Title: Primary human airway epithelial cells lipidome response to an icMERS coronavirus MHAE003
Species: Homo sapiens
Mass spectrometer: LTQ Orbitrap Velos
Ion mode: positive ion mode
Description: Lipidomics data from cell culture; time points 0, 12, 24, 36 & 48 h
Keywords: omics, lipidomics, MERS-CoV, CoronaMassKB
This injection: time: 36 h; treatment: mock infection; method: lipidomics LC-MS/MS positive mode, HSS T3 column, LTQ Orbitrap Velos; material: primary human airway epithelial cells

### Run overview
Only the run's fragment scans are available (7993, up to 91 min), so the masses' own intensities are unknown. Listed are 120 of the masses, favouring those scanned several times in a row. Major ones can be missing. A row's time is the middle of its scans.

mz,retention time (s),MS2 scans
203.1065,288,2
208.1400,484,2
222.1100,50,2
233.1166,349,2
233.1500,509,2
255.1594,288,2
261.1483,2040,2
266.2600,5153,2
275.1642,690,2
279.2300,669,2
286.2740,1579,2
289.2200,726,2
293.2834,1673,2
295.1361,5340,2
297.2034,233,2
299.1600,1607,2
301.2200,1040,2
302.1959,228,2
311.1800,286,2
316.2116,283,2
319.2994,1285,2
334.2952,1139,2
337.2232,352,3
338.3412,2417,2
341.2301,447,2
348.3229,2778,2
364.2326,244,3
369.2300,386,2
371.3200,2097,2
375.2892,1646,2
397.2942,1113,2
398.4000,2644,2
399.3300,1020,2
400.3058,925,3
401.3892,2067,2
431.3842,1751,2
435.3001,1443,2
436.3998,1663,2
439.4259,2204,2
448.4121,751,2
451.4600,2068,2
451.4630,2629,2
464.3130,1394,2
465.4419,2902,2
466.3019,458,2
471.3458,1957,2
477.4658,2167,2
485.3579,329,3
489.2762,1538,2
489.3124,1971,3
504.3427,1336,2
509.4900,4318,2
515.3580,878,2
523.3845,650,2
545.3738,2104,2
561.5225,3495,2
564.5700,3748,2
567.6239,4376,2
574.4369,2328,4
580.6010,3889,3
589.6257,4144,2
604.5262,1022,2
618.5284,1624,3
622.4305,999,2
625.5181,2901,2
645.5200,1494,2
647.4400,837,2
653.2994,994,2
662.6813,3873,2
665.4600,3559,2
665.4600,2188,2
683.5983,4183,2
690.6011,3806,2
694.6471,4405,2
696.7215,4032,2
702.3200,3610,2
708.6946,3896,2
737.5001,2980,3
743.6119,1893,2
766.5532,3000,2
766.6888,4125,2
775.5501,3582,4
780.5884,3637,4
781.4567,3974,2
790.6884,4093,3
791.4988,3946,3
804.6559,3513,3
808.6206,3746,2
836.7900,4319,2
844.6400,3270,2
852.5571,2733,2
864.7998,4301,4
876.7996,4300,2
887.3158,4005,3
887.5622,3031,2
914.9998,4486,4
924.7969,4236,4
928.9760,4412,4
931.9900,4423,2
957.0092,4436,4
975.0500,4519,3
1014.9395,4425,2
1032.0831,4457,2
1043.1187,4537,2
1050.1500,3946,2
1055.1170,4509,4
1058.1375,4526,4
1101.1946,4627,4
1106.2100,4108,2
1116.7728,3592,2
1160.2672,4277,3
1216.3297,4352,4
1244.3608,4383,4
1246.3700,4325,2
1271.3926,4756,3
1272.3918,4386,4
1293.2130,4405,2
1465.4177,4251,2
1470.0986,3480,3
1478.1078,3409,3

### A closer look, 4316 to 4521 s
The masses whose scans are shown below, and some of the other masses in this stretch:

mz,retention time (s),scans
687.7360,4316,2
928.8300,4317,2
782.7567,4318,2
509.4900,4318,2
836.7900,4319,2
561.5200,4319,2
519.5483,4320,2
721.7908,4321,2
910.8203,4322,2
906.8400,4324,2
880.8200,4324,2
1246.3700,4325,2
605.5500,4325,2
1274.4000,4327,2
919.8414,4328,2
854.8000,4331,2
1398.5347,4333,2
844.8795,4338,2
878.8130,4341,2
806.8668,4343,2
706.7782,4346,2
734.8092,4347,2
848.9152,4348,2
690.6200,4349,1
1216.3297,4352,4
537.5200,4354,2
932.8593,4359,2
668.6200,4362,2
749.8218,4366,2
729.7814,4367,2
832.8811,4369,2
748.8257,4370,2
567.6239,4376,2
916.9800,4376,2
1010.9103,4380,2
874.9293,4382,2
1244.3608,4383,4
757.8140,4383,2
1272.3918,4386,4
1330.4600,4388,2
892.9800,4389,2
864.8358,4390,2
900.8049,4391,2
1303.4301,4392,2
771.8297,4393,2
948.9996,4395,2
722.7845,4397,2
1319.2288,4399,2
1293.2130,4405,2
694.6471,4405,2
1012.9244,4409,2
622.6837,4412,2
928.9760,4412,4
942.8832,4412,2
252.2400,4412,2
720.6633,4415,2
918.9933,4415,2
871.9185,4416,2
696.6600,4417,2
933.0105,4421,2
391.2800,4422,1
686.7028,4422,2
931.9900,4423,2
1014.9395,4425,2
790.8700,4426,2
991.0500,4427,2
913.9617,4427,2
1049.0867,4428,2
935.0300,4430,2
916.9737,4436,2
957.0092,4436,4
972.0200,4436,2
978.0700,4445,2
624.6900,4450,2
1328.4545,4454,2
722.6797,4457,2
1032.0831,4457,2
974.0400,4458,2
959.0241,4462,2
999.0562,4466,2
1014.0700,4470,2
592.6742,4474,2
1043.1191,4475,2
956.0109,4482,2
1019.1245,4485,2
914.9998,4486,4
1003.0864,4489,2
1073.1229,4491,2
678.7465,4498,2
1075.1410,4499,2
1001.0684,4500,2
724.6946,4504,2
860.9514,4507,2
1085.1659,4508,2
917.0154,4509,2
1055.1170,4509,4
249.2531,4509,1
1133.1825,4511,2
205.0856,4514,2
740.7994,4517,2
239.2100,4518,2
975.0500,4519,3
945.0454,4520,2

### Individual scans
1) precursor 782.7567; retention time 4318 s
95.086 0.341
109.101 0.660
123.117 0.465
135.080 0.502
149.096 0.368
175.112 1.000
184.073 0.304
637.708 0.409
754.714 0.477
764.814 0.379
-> Small ions: 123.117 C9H15+, 109.101 C8H13+, 95.086 C7H11+.

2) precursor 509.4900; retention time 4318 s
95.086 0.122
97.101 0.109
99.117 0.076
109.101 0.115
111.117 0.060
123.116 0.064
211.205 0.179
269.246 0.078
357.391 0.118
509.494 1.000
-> Tentative composition C33H65O3+. Confidence 0.81.
Peak assignments: 509.494 precursor; 269.246 C17H33O2+; 211.205 C14H27O+; 123.116 C9H15+; 111.117 C8H15+; 109.101 C8H13+; 99.117 C7H15+; 97.101 C7H13+; 95.086 C7H11+

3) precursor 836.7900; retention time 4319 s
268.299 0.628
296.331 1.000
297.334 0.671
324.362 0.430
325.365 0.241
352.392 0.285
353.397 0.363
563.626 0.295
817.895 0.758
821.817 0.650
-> No confident match or formula.

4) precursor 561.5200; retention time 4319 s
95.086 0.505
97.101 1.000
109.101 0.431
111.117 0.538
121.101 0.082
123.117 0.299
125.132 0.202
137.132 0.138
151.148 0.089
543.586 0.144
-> Tentative formulas, best first: C37H69O3+ 0.37. Small ions: 151.148 C11H19+, 137.132 C10H17+, 125.132 C9H17+, 123.117 C9H15+, 121.101 C9H13+, 111.117 C8H15+, 109.101 C8H13+, 97.101 C7H13+, 95.086 C7H11+.

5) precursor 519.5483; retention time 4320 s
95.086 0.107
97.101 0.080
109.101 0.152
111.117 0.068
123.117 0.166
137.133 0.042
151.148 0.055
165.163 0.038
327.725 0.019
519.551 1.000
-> C36H71O+; most likely C36H70O as [M+H]+. No structure assigned. Confidence 0.85.
Peak assignments: 519.551 precursor; 165.163 C12H21+; 151.148 C11H19+; 137.133 C10H17+; 123.117 C9H15+; 111.117 C8H15+; 109.101 C8H13+; 97.101 C7H13+; 95.086 C7H11+
Candidates for C36H70O [M+H]+, with the chance of each: hexatriaconta-27,30-dien-18-ol, CCCCCC=CCC=CCCCCCCCCC(O)CCCCCCCCCCCCCCCCC (0.11); hexatriacont-27-en-2-one, CCCCCCCCC=CCCCCCCCCCCCCCCCCCCCCCCCCC(C)=O (0.05); none of these (0.84)

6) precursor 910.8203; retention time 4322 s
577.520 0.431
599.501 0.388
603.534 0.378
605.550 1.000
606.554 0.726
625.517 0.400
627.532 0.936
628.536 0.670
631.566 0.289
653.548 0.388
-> Not annotated.

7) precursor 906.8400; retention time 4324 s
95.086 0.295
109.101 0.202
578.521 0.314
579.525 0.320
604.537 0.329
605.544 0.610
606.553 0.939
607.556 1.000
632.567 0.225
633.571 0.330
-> Tentative composition C57H112NO6+. Confidence 0.88. Likely class: Glycerolipids.
Peak assignments: 109.101 C8H13+; 95.086 C7H11+

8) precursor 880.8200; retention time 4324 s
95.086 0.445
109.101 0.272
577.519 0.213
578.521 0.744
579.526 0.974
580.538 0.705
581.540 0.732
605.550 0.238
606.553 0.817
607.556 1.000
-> Small ions: 109.101 C8H13+, 95.086 C7H11+.

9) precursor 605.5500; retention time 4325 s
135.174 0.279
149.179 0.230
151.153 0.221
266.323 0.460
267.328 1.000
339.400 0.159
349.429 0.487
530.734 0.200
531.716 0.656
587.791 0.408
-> Composition C39H73O4+; not identified further. This scan alone may not settle the call.

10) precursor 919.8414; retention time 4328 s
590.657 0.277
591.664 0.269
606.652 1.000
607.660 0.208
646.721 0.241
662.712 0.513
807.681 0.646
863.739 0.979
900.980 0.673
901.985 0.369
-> No confident match or formula.

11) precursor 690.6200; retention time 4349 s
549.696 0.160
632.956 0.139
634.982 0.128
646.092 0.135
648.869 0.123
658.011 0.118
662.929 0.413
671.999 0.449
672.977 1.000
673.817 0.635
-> Tentative composition C47H80NO2+. This scan alone may not settle the call.

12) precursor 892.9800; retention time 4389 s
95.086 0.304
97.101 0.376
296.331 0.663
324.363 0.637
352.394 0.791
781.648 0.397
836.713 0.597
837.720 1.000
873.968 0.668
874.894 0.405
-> Small ions: 97.101 C7H13+, 95.086 C7H11+.

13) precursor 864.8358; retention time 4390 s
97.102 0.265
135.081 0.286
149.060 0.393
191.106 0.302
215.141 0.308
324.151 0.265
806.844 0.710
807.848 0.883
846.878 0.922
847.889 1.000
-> Tentative composition C55H110NO5+.

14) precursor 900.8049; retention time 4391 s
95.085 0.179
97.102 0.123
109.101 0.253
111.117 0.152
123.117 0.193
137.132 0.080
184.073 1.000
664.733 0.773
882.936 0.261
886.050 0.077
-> Small ions: 137.132 C10H17+, 123.117 C9H15+, 111.117 C8H15+, 109.101 C8H13+, 97.102 C7H13+, 95.085 C7H11+.

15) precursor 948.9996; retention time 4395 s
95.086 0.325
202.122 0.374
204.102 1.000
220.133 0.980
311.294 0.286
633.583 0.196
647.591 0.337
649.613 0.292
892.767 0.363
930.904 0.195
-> Small ions: 95.086 C7H11+.

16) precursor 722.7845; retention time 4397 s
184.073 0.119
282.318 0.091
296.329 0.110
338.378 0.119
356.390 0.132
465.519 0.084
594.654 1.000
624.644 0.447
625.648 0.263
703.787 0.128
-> Not annotated.

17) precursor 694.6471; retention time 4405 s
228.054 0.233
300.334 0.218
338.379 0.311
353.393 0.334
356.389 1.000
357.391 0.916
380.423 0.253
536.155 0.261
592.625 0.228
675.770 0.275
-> Tentative composition C47H84NO2+. This ion alone may not settle the call.

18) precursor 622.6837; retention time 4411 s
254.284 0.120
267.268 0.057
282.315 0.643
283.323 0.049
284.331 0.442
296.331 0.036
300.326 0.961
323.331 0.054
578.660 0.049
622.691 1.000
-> Tentative composition C42H88NO+. Confidence 0.57.
Peak assignments: 622.691 precursor; 578.660 C40H84N+ (C2H4O lost); 323.331 C22H43O+; 300.326 C19H42NO+; 284.331 C19H42N+; 282.315 C19H40N+; 267.268 C18H35O+; 254.284 C17H36N+

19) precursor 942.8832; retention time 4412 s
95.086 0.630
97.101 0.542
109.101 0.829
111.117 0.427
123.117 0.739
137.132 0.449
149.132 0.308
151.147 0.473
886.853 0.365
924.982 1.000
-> Tentative composition C61H116NO5+. This scan alone may not settle the call. Confidence 0.70.
Peak assignments: 886.853 C58H112NO4+ (C3H4O lost); 151.147 C11H19+; 149.132 C11H17+; 137.132 C10H17+; 123.117 C9H15+; 111.117 C8H15+; 109.101 C8H13+; 97.101 C7H13+; 95.086 C7H11+

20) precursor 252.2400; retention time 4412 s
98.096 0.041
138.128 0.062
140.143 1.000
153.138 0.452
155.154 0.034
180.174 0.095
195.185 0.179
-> C15H30N3+; most likely C15H29N3 as [M+H]+. No structure assigned. Confidence 0.76.
Peak assignments: 195.185 C12H23N2+ (C3H7N lost); 180.174 C12H22N+ (C3H8N2 lost); 153.138 C9H17N2+ (C6H13N lost); 140.143 C9H18N+ (C6H12N2 lost); 138.128 C9H16N+ (C6H14N2 lost); 98.096 C6H12N+ (C9H18N2 lost)

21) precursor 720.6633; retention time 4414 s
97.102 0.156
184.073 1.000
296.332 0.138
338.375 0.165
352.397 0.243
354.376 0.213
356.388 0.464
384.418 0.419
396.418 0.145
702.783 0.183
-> Small ions: 97.102 C7H13+.

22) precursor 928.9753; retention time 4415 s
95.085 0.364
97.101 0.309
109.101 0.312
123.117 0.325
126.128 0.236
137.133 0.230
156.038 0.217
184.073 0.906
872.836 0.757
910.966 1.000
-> Neutral losses: H2O to 910.966. Small ions: 137.133 C10H17+, 126.128 C8H16N+, 123.117 C9H15+, 109.101 C8H13+, 97.101 C7H13+, 95.085 C7H11+.

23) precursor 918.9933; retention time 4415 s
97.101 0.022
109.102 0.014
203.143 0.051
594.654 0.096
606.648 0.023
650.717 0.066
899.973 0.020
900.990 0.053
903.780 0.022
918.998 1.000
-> Tentative composition C62H128NO2+. Confidence 0.54.
Peak assignments: 918.998 precursor; 900.990 C62H126NO+ (H2O lost); 650.717 C44H92NO+; 594.654 C40H84NO+; 109.102 C8H13+; 97.101 C7H13+

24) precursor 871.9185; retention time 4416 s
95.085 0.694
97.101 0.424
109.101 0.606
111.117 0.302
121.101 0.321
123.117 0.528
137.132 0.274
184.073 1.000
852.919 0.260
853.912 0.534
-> Neutral losses: H2O to 853.912. Small ions: 137.132 C10H17+, 123.117 C9H15+, 121.101 C9H13+, 111.117 C8H15+, 109.101 C8H13+, 97.101 C7H13+, 95.085 C7H11+.

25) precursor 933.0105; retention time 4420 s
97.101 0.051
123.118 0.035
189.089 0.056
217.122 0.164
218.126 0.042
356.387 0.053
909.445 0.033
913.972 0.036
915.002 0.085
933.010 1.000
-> Neutral losses: H2O to 915.002. Small ions: 123.118 C9H15+, 97.101 C7H13+.

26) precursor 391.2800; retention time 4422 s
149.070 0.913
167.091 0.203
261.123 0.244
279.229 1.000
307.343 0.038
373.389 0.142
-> Tentative composition C24H39O4+. This scan alone may not settle the call. Some main peaks are unassigned, so the spectrum may be mixed.

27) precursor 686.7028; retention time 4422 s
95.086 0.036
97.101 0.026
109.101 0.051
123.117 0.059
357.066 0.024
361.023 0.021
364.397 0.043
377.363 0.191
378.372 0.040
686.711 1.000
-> Small ions: 123.117 C9H15+, 109.101 C8H13+, 97.101 C7H13+, 95.086 C7H11+.

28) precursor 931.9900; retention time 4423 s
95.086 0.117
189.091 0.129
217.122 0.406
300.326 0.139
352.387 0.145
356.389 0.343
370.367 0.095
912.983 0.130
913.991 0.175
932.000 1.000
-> Small ions: 95.086 C7H11+.

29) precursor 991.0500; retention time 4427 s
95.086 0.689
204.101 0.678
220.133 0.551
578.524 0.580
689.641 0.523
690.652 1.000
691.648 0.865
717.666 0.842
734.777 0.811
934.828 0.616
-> Small ions: 95.086 C7H11+.

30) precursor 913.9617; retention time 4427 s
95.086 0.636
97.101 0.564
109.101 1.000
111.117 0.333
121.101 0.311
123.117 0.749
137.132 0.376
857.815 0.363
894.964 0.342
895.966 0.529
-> Small ions: 137.132 C10H17+, 123.117 C9H15+, 121.101 C9H13+, 111.117 C8H15+, 109.101 C8H13+, 97.101 C7H13+, 95.086 C7H11+.

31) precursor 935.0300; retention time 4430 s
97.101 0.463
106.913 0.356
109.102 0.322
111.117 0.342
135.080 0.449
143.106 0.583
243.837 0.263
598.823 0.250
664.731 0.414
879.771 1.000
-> Small ions: 111.117 C8H15+, 109.102 C8H13+, 97.101 C7H13+.

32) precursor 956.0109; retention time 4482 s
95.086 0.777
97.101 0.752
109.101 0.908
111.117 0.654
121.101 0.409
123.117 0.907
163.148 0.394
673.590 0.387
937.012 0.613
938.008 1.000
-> Neutral losses: H2O to 938.008. Small ions: 123.117 C9H15+, 121.101 C9H13+, 111.117 C8H15+, 109.101 C8H13+, 97.101 C7H13+, 95.086 C7H11+.

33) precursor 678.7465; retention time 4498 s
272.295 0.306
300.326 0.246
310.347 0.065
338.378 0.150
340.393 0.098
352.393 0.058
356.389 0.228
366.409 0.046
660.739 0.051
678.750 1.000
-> Tentative formulas, best first: C46H96NO+ 0.49. Neutral losses: H2O to 660.739.

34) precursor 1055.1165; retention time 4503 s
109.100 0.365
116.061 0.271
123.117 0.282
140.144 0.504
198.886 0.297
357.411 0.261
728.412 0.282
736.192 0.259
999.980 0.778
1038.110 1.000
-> Small ions: 140.144 C9H18N+, 123.117 C9H15+.

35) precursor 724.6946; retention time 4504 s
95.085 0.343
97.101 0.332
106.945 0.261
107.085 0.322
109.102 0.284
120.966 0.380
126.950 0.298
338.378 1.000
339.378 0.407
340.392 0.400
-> Tentative composition C49H90NO2+.

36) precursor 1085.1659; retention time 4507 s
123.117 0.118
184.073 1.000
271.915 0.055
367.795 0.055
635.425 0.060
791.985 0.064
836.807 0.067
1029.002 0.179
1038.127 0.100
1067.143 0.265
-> Small ions: 123.117 C9H15+.

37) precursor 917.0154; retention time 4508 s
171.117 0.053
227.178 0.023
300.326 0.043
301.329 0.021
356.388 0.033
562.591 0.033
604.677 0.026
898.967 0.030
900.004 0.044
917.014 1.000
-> Small ions: 171.117 C13H15+.

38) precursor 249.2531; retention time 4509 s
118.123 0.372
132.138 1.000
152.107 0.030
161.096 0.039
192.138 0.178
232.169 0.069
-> Small ions: 132.138 C7H18NO+, 118.123 C6H16NO+.

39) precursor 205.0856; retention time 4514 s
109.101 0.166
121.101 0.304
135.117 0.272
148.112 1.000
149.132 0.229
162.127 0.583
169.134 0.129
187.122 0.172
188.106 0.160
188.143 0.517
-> Tentative composition C12H13O3+. This scan alone may not settle the call.

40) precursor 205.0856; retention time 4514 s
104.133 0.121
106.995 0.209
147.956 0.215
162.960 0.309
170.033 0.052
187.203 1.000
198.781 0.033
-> Tentative composition C12H13O3+. This scan alone may not settle the call. Some main peaks are unassigned, so the spectrum may be mixed.

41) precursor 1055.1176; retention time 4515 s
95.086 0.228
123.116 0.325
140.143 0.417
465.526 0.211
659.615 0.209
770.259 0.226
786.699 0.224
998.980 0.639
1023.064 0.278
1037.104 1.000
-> Neutral losses: H2O to 1037.104. Small ions: 140.143 C9H18N+, 95.086 C7H11+.

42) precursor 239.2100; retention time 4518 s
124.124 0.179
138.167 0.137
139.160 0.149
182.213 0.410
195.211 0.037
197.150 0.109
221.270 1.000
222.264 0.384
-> Composition C14H27N2O+; not identified further. This scan alone may not settle the call. Some main peaks are unassigned, so the spectrum may be mixed.

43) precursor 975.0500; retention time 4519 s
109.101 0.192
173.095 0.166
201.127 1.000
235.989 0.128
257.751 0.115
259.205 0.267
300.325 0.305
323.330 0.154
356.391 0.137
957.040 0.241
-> Neutral losses: H2O to 957.040. Small ions: 109.101 C8H13+.

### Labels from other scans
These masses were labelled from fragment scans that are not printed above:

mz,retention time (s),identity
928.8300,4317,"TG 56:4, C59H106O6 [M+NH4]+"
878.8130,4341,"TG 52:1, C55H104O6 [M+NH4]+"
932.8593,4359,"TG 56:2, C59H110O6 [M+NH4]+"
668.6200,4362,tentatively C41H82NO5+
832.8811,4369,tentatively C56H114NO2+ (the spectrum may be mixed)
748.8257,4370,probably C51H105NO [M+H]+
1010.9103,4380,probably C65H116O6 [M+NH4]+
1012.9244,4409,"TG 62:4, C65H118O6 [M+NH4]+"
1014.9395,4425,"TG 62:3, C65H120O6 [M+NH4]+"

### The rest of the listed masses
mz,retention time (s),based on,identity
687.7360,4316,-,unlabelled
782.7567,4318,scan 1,unlabelled
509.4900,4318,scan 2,tentatively C33H65O3+
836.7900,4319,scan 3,unlabelled
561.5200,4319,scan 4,unlabelled
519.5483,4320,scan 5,probably C36H70O [M+H]+
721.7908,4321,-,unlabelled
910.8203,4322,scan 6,unlabelled
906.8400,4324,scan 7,tentatively C57H112NO6+
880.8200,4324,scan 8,unlabelled
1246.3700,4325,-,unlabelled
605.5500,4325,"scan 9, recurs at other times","probably C39H73O4+ (perhaps background, or a peak's tail)"
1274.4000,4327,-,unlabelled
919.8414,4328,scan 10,unlabelled
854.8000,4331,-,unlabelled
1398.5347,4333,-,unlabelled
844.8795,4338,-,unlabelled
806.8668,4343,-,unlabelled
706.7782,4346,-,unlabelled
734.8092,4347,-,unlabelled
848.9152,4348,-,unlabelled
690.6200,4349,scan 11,tentatively C47H80NO2+
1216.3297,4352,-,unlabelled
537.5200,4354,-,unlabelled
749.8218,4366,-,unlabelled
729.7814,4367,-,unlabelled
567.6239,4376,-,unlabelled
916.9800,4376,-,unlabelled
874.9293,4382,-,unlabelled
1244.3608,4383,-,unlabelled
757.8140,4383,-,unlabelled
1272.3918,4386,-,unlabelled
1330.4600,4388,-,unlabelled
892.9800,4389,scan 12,unlabelled
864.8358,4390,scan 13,tentatively C55H110NO5+
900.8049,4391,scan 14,unlabelled
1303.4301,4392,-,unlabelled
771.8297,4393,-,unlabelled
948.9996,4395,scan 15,unlabelled
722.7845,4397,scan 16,unlabelled
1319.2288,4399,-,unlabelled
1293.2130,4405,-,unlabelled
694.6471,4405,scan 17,tentatively C47H84NO2+
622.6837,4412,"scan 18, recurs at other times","tentatively C42H88NO+ (perhaps background, or a peak's tail)"
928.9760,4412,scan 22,unlabelled
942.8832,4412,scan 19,tentatively C61H116NO5+
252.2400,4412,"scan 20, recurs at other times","probably C15H29N3 [M+H]+ (perhaps background, or a peak's tail)"
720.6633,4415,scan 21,unlabelled
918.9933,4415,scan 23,tentatively C62H128NO2+
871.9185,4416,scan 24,unlabelled
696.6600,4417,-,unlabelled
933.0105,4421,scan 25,unlabelled
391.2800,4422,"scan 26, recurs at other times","tentatively C24H39O4+ (the spectrum may be mixed) (perhaps background, or a peak's tail)"
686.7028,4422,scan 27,unlabelled
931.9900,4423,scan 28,unlabelled
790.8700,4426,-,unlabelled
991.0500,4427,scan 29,unlabelled
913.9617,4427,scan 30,unlabelled
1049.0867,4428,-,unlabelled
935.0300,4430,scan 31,unlabelled
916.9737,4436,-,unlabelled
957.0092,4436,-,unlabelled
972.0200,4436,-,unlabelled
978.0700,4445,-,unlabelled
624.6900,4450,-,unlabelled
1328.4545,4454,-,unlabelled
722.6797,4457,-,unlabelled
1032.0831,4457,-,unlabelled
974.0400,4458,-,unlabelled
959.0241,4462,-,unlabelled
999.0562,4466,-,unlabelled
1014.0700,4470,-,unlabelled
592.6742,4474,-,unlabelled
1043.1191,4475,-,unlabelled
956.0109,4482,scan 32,unlabelled
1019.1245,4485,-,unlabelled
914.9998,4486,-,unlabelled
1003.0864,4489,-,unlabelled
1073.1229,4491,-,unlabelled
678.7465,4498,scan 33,unlabelled
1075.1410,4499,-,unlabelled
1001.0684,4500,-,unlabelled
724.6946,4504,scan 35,tentatively C49H90NO2+
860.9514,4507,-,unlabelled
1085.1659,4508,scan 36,unlabelled
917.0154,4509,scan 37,unlabelled
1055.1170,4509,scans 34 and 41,unlabelled
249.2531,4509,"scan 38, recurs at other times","unlabelled (perhaps background, or a peak's tail)"
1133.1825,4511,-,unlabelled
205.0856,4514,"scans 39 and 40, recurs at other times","tentatively C12H13O3+ (perhaps background, or a peak's tail)"
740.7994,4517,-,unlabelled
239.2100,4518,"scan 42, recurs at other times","probably C14H27N2O+ (the spectrum may be mixed) (perhaps background, or a peak's tail)"
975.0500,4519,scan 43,unlabelled
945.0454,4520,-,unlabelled